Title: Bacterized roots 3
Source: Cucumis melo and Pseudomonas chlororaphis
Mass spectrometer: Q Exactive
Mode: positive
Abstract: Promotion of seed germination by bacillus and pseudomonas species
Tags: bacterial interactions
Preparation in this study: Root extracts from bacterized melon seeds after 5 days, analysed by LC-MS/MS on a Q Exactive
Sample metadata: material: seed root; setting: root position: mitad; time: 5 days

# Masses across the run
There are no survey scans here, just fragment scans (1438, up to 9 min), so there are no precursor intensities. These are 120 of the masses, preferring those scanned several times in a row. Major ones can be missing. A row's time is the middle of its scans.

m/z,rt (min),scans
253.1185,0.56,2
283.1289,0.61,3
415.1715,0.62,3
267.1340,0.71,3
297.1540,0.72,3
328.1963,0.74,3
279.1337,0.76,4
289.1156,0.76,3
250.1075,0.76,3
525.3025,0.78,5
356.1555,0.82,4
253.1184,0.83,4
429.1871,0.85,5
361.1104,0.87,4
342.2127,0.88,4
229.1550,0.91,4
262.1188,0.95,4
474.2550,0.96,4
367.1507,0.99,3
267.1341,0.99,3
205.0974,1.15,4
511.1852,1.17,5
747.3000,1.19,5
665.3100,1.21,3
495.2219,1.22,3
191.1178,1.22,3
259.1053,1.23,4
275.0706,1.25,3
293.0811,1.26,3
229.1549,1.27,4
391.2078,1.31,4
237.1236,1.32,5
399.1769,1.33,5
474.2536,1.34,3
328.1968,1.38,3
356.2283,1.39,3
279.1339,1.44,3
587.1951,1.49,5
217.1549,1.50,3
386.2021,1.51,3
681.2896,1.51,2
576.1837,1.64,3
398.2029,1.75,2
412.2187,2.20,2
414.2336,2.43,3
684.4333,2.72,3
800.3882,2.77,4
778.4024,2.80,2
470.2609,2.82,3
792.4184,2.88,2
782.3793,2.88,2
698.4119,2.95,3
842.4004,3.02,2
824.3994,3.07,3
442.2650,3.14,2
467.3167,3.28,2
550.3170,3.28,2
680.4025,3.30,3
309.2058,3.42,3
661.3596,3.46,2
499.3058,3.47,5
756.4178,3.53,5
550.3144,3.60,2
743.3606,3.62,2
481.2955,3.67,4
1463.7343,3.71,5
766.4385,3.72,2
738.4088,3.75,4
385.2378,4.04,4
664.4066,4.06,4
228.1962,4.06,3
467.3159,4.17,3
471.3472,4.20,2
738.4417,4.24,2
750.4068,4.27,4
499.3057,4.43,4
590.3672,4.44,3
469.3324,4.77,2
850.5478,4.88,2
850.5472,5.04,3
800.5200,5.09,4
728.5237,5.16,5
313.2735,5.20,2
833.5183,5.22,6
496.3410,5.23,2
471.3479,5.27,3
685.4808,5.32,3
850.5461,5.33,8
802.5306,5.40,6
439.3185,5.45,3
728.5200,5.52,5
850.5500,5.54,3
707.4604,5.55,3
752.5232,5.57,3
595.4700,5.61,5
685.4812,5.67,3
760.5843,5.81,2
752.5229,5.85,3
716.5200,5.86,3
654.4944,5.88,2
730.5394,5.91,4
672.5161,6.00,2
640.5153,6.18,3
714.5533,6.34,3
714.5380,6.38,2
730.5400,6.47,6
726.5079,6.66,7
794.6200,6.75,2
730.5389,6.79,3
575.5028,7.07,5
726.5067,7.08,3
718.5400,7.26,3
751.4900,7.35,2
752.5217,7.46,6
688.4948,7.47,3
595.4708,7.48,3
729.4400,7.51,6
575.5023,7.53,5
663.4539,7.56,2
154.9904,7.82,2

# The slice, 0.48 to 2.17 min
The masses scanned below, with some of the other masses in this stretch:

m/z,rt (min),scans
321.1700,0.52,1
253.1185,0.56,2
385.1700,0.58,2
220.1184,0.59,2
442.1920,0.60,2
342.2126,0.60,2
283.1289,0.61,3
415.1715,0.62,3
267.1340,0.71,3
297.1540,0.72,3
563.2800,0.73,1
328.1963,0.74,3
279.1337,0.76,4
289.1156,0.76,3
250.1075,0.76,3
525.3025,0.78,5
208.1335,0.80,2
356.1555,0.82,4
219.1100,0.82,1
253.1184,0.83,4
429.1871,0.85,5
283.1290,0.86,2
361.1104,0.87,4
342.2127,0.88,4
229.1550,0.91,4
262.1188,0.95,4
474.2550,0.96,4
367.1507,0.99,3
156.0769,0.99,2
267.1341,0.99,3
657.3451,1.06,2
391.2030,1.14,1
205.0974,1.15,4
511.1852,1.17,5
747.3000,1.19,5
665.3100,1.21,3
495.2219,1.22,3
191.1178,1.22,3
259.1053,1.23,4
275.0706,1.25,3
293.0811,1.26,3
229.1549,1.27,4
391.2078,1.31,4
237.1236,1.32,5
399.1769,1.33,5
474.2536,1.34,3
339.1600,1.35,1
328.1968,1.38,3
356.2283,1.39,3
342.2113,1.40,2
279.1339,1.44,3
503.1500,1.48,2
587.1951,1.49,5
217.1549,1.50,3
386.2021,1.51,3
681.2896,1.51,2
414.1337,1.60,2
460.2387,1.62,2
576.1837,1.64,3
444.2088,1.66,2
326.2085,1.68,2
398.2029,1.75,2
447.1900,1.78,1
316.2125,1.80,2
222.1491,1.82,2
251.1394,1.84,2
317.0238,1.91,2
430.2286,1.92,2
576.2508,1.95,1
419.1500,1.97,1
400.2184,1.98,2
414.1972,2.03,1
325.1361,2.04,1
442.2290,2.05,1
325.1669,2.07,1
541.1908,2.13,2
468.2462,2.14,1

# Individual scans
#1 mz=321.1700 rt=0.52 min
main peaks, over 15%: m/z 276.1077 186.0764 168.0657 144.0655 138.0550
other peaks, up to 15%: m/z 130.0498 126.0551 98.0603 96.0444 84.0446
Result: Low-mass fragments fit 144.0655 C6H10NO3+, 126.0551 C6H8NO2+.

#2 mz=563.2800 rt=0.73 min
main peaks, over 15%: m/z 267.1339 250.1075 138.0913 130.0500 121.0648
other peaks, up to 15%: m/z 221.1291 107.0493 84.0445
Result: Candidate ion formulas, none certain: C25H43N2O12+, score 0.24. Low-mass fragments fit 138.0913 C8H12NO+, 130.0500 C5H8NO3+, 121.0648 C8H9O+, 107.0493 C7H7O+, 84.0445 C4H6NO+.

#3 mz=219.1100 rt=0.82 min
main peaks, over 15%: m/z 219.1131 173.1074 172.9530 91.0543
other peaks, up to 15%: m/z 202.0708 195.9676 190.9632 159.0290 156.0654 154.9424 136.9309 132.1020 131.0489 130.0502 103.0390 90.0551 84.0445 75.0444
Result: Peaks explained: 173.1074 C11H13N2+, 91.0543 C7H7+. Likely formula C12H14N2O2 ([M+H]+, ion C12H15N2O2+).

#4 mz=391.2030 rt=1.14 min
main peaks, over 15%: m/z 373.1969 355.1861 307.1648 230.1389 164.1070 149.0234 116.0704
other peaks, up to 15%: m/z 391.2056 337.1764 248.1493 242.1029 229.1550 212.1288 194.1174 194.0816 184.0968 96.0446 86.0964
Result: Low-mass fragments fit 164.1070 C10H14NO+, 116.0704 C5H10NO2+, 86.0964 C5H12N+.

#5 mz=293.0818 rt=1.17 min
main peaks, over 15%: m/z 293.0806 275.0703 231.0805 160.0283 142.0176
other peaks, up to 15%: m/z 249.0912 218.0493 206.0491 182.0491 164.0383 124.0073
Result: Probably not a sample metabolite as such: calcium adduct ion, CaC12H17N2O4+.

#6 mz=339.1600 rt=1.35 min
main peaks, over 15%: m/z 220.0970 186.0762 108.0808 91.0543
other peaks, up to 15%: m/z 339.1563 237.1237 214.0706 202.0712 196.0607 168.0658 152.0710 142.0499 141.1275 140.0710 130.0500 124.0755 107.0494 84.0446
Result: Low-mass fragments fit 152.0710 C8H10NO2+, 141.1275 C9H17O+, 108.0808 C7H10N+, 91.0543 C7H7+, 84.0446 C4H6NO+. Often a marker: 91.0543 (benzyl or tropylium); isomers are possible.

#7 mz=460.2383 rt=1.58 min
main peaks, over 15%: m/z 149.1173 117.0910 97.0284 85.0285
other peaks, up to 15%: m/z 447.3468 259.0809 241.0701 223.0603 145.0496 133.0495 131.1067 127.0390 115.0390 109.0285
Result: Fragments: 149.1173 C7H17O3+, 117.0910 C6H13O2+, 97.0284 C5H5O2+, 85.0285 C4H5O2+. Likely formula C18H34O12 ([M+NH4]+, ion C18H38NO12+).

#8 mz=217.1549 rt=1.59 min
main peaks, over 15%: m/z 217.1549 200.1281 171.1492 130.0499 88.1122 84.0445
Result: Assigned ions: 200.1281 C10H18NO3+, 171.1492 C9H19N2O+, 130.0499 C5H8NO3+, 88.1122 C5H14N+, 84.0445 C4H6NO+. Ion formula C10H21N2O3+; adduct and structure open. Likely class: Carboxylic acids and derivatives.

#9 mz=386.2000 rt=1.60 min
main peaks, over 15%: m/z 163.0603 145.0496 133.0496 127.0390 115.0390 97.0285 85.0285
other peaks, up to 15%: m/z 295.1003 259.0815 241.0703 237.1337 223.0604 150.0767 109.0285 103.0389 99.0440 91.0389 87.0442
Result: Assigned product ions: 145.0496 C6H9O4+, 133.0496 C5H9O4+, 127.0390 C6H7O3+, 115.0390 C5H7O3+, 97.0285 C5H5O2+, 85.0285 C4H5O2+. Likely formula C15H28O10 ([M+NH4]+, ion C15H32NO10+).
Possible structures for C15H28O10 [M+NH4]+ (probability): CCCCOC1OC(COC2OCC(O)C(O)C2O)C(O)C(O)C1O (in silico) 7% | CCC(C)OC1OC(COC2OCC(O)C(O)C2O)C(O)C(O)C1O (in silico) 5% | CC(C)COC1OC(COC2OCC(O)C(O)C2O)C(O)C(O)C1O (in silico) 4% | not listed 84%

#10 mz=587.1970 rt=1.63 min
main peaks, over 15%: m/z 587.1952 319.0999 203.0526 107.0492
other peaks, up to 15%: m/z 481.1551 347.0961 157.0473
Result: Fragments: 319.0999 C11H20NaO9+, 107.0492 C7H7O+. Likely formula C24H36O15 ([M+Na]+, ion C24H36NaO15+). Likely class: Fatty Acyls.
Possible structures for C24H36O15 [M+Na]+ (probability): CC(C)(OC1OC(CO)C(O)C(O)C1O)C(O)C(=O)OCc1ccc(OC2OC(CO)C(O)C(O)C2O)cc1 45% | CC(C)(O)C(OC1OC(CO)C(O)C(O)C1O)C(=O)OCc1ccc(OC2OC(CO)C(O)C(O)C2O)cc1 (in silico) 3% | not listed 52%

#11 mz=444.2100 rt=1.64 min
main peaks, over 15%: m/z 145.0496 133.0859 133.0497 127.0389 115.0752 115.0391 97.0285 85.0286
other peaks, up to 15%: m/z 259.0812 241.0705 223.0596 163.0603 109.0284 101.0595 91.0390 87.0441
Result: Peaks explained: 133.0859 C6H13O3+, 85.0286 C4H5O2+. Likely formula C17H30O12 ([M+NH4]+, ion C17H34NO12+). Likely class: Fatty Acyls.

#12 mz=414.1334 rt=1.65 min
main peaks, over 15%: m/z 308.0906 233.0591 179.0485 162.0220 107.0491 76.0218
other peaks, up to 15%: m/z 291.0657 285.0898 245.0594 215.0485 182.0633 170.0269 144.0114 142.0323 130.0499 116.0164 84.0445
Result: Fragment formulas: 162.0220 C5H8NO3S+, 107.0491 C7H7O+. Ion formula C17H24N3O7S+; adduct and structure open. Likely class: Carboxylic acids and derivatives.

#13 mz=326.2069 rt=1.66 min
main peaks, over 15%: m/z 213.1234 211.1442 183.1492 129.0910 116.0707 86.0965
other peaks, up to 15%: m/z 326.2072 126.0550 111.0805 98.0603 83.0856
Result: Likely formula C16H27N3O4 ([M+H]+, ion C16H28N3O4+). Likely class: Polypeptides.
Possible structures for C16H27N3O4 [M+H]+ (probability): Ile-Pro-Pro, CCC(C)C(N)C(=O)N1CCCC1C(=O)N1CCCC1C(=O)O 47% | Leu-Pro-Pro, CC(C)CC(N)C(=O)N1CCCC1C(=O)N1CCCC1C(=O)O 32% | not listed 21%

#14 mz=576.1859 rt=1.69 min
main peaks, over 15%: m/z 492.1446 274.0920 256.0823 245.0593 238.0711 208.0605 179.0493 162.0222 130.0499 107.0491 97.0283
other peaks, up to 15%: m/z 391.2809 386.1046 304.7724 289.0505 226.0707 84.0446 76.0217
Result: Fragments: 238.0711 C11H12NO5+, 208.0605 C10H10NO4+. Likely formula C23H33N3O12S ([M+H]+, ion C23H34N3O12S+). Likely class: Carboxylic acids and derivatives.

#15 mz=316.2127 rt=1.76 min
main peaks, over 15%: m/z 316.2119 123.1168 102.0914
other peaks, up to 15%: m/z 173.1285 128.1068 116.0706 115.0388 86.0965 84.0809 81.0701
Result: Assigned product ions: 123.1168 C9H15+, 115.0388 C5H7O3+, 102.0914 C5H12NO+, 81.0701 C6H9+. Likely formula C16H29NO5 ([M+H]+, ion C16H30NO5+). Likely class: Fatty Acyls.
Possible structures for C16H29NO5 [M+H]+ (probability): COC(=O)CCC(=O)OCCN1C(C)(C)CC(O)CC1(C)C 11% | CC1(C)CC(OC(=O)CCCC(=O)O)CC(C)(C)N1CCO (in silico) 3% | COC(=O)CCC(=O)OC1CC(C)(C)N(CCO)C(C)(C)C1 (in silico) 3% | not listed 83%

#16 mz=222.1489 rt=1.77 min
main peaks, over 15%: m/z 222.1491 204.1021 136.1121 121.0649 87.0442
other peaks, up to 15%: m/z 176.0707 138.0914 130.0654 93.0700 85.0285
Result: Ion formula probably C13H20NO2+. Possibly formed in the source.

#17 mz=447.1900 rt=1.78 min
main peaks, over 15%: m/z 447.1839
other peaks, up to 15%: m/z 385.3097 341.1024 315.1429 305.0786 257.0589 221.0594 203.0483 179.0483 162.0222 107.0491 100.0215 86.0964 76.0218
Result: Low-mass fragments fit 107.0491 C7H7O+, 86.0964 C5H12N+.

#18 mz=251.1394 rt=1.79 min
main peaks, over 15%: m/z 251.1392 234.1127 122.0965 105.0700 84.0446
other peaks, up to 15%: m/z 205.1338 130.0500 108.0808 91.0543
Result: Assigned product ions: 234.1127 C13H16NO3+, 122.0965 C8H12N+, 105.0700 C8H9+, 84.0446 C4H6NO+. Likely formula C13H18N2O3 ([M+H]+, ion C13H19N2O3+). Likely class: Carboxylic acids and derivatives.
Possible structures for C13H18N2O3 [M+H]+ (probability): 2-amino-5-oxo-5-(2-phenylethylamino)pentanoic acid, NC(CCC(=O)NCCc1ccccc1)C(=O)O (in silico) 23% | not listed 77%

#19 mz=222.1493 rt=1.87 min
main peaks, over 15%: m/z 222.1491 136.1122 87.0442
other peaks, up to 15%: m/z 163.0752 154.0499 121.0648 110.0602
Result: Peaks explained: 136.1122 C9H14N+, 121.0648 C8H9O+, 87.0442 C4H7O2+. Ion formula C13H20NO2+; adduct and structure open.

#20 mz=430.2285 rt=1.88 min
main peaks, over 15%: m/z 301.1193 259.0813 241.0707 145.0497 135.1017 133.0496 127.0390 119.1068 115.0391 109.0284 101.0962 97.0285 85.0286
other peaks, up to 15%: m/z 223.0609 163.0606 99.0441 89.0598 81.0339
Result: Fragments: 97.0285 C5H5O2+, 85.0286 C4H5O2+. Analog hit: 3-Hexenylvicianoside | CCC=CCCOC1OC(COC2OCC(O)C(O)C2O)C(O)C(O)C1O | [M+NH4]+ | delta +18.0106 | +H2O. Ion formula C17H36NO11+. The link is tentative.

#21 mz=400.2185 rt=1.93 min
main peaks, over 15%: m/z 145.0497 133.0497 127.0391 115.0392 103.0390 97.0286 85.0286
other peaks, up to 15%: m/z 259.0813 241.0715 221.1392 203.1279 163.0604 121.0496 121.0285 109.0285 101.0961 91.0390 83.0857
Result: Fragments: 145.0497 C6H9O4+, 85.0286 C4H5O2+. Likely formula C16H30O10 ([M+NH4]+, ion C16H34NO10+). Likely class: Fatty Acyls.
Possible structures for C16H30O10 [M+NH4]+ (probability): CC(C)CCOC1OC(COC2OCC(O)C(O)C2O)C(O)C(O)C1O 13% | CCCCCOC1OC(COC2OCC(O)C(O)C2O)C(O)C(O)C1O (in silico) 7% | not listed 80%

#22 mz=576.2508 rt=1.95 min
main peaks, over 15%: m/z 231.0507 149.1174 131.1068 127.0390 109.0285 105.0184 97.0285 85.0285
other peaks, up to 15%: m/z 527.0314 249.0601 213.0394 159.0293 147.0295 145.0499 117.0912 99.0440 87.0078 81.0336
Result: Low-mass fragments fit 149.1174 C7H17O3+, 131.1068 C7H15O2+, 127.0390 C6H7O3+, 105.0184 C3H5O4+, 85.0285 C4H5O2+.

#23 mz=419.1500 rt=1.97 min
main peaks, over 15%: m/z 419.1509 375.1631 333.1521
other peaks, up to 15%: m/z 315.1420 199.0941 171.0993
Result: Peaks explained: 375.1631 C15H28NaO9+, 333.1521 C13H26NaO8+. Likely formula C16H28O11 ([M+Na]+, ion C16H28NaO11+).

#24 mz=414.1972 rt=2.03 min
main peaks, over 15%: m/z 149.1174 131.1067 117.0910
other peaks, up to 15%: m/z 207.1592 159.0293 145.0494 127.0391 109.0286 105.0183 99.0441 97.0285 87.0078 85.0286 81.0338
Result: Likely formula C16H28O11 ([M+NH4]+, ion C16H32NO11+). Another ion of the same compound would help confirm this.

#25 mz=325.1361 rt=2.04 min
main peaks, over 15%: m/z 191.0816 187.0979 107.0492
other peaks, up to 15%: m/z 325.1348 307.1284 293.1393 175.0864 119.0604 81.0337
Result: Low-mass fragments fit 119.0604 C7H7N2+, 107.0492 C7H7O+.

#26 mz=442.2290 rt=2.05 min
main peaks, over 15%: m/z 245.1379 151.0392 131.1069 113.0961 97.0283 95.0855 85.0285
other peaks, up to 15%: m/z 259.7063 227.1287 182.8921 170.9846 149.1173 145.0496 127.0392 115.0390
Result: Ion formula probably C18H36NO11+. Another ion of the same compound would help confirm this.

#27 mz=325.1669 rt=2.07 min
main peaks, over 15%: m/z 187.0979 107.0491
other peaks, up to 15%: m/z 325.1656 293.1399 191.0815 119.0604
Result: Candidate ion formulas, none certain: C18H21N4O2+, score 0.19. Low-mass fragments fit 119.0604 C7H7N2+, 107.0491 C7H7O+.

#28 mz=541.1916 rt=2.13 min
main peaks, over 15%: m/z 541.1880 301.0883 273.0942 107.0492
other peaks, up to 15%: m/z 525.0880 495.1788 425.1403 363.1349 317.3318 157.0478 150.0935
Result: Peaks explained: 301.0883 C11H18NaO8+, 273.0942 C10H18NaO7+, 107.0492 C7H7O+. Likely formula C23H34O13 ([M+Na]+, ion C23H34NaO13+). Likely class: Organooxygen compounds.

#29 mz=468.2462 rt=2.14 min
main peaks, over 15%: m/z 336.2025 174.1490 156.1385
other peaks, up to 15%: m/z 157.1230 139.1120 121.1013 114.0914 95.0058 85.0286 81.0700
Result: Candidate ion formulas, none certain: C20H38NO11+, score 0.18. Mass differences fit C5H8O4 to 336.2025. Low-mass fragments fit 174.1490 C9H20NO2+, 157.1230 C9H17O2+, 156.1385 C9H18NO+, 139.1120 C9H15O+, 114.0914 C6H12NO+.

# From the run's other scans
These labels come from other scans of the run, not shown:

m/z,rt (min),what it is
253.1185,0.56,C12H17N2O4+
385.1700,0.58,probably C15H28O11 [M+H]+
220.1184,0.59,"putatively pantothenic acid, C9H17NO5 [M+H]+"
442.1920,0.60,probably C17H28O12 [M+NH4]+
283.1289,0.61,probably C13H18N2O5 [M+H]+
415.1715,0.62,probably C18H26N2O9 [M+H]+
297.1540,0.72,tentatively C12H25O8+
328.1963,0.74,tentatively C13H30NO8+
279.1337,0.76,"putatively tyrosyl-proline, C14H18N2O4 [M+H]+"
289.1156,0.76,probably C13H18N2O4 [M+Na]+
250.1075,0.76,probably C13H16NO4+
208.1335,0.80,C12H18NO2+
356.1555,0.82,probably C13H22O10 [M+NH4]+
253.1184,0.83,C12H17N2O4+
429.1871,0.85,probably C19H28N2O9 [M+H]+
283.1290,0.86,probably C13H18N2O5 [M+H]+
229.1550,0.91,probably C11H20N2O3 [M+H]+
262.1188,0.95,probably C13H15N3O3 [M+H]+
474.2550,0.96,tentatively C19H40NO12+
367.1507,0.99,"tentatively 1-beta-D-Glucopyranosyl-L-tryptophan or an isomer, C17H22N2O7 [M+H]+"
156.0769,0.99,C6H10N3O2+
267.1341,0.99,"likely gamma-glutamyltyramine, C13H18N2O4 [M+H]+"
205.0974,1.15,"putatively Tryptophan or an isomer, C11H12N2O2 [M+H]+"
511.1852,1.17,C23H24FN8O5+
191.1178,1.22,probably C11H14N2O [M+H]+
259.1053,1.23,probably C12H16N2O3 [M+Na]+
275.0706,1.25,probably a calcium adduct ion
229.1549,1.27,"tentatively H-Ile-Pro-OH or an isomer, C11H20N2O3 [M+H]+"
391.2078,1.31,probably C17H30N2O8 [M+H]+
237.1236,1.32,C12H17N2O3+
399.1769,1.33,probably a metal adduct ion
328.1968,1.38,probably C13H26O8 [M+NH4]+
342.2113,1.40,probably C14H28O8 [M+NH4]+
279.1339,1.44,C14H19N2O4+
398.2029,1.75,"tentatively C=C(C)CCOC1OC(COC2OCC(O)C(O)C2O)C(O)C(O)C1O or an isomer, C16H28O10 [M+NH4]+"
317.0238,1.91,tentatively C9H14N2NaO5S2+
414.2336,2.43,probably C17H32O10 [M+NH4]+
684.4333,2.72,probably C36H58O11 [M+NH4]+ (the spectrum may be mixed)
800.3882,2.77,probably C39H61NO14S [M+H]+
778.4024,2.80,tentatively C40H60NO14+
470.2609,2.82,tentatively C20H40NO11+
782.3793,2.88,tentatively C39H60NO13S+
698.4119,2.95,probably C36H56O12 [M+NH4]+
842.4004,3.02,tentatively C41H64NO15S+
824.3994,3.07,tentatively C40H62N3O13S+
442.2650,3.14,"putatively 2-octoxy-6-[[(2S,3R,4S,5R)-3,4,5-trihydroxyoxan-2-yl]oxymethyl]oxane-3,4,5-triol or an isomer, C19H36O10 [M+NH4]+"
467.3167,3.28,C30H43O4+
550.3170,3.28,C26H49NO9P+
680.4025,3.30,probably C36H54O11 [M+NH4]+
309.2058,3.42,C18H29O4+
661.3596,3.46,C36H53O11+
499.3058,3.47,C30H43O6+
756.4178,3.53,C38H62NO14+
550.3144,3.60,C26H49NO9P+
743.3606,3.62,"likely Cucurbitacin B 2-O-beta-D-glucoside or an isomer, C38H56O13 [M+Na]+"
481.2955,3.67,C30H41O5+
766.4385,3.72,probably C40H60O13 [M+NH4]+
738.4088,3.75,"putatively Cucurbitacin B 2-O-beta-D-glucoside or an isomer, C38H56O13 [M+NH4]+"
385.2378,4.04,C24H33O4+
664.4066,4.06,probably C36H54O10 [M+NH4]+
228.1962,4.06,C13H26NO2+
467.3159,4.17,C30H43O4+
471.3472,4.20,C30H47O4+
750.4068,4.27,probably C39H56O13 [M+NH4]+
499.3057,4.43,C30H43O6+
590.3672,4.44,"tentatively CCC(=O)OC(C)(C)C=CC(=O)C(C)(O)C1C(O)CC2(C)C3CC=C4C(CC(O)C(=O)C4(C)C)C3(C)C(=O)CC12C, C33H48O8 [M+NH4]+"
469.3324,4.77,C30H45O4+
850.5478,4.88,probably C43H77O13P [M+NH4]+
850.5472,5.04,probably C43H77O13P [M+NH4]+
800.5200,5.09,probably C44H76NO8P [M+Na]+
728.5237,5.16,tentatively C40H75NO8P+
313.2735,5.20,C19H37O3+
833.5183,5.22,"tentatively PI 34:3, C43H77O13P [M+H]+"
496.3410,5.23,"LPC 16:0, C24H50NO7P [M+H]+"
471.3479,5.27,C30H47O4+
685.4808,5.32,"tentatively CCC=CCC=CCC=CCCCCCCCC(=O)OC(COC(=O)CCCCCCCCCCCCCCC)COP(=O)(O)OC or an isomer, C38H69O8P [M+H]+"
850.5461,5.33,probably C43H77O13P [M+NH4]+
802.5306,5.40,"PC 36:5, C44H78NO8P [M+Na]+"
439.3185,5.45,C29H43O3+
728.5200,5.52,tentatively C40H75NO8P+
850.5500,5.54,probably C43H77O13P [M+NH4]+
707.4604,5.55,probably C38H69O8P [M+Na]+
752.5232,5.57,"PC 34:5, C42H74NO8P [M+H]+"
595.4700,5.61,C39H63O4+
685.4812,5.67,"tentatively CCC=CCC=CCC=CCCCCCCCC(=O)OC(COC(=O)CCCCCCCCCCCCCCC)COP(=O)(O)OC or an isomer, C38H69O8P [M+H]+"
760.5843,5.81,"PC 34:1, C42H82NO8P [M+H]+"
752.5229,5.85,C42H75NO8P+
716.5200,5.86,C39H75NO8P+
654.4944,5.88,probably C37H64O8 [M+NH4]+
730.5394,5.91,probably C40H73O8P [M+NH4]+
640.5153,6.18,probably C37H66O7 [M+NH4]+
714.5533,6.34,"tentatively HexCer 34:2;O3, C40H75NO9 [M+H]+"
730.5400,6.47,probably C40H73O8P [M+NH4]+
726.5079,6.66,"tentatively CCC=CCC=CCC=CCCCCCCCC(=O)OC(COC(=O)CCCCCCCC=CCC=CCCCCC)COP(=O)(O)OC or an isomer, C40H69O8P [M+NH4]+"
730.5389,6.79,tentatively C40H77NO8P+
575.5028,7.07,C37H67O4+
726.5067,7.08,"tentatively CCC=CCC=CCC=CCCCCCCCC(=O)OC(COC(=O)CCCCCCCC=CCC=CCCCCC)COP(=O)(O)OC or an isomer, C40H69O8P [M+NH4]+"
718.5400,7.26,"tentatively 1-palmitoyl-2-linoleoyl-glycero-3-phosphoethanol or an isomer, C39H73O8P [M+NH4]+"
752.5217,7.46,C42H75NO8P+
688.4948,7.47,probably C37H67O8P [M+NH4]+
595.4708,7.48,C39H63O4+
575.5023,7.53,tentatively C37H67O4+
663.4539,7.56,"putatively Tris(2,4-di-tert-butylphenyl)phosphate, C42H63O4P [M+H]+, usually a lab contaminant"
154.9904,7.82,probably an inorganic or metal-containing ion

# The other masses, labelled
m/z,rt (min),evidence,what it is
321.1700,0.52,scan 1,unlabelled
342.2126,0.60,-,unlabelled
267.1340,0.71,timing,probably [M+H]+ of the molecule that gives 289.1156 (C13H18N2O4)
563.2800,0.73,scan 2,unlabelled
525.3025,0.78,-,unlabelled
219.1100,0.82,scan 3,probably C12H14N2O2 [M+H]+
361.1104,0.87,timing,probably [M+Na]+ of the molecule that gives 356.1555 (C13H22O10)
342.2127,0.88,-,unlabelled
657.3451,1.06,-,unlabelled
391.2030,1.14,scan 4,unlabelled
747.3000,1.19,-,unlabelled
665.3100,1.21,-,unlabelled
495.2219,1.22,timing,probably [2M+Na]+ of the molecule that gives 259.1053 (C12H16N2O3)
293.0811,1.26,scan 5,probably a calcium adduct ion
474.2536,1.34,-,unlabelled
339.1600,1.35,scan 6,unlabelled
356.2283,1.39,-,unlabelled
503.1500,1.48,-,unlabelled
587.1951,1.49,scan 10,probably C24H36O15 [M+Na]+
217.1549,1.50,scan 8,C10H21N2O3+
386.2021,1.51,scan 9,probably C15H28O10 [M+NH4]+
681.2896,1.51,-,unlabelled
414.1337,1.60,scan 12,C17H24N3O7S+
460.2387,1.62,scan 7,probably C18H34O12 [M+NH4]+
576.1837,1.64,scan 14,probably C23H33N3O12S [M+H]+
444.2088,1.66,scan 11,probably C17H30O12 [M+NH4]+
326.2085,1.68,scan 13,probably C16H27N3O4 [M+H]+
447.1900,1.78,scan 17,unlabelled
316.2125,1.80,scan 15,probably C16H29NO5 [M+H]+
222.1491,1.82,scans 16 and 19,tentatively C13H20NO2+
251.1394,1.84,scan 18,probably C13H18N2O3 [M+H]+
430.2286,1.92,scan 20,C17H36NO11+
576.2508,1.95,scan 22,unlabelled
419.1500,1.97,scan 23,probably C16H28O11 [M+Na]+
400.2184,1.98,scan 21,probably C16H30O10 [M+NH4]+
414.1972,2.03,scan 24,probably C16H28O11 [M+NH4]+
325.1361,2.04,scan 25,unlabelled
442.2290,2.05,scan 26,tentatively C18H36NO11+
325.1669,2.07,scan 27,unlabelled
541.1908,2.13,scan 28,probably C23H34O13 [M+Na]+
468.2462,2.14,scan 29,unlabelled
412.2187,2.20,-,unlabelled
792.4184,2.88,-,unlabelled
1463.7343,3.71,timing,probably [2M+Na]+ of the molecule that gives 738.4088 (putatively Cucurbitacin B 2-O-beta-D-glucoside or an isomer)
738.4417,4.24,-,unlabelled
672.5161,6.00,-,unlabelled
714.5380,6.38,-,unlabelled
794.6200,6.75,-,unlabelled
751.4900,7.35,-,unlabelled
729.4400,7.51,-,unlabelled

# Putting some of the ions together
- At 0.76 min, 2 masses probably come from one molecule, C13H18N2O4: 289.1156 [M+Na]+ and 267.1340 [M+H]+.
- At 0.82 min, 2 masses probably come from one molecule, C13H22O10: 356.1555 [M+NH4]+ and 361.1104 [M+Na]+.
- At 1.23 min, 2 masses probably come from one molecule, C12H16N2O3: 259.1053 [M+Na]+ and 495.2219 [2M+Na]+.
- At 3.75 min, 2 masses probably come from one molecule, putatively Cucurbitacin B 2-O-beta-D-glucoside or an isomer (C38H56O13): 738.4088 [M+NH4]+ and 1463.7343 [2M+Na]+.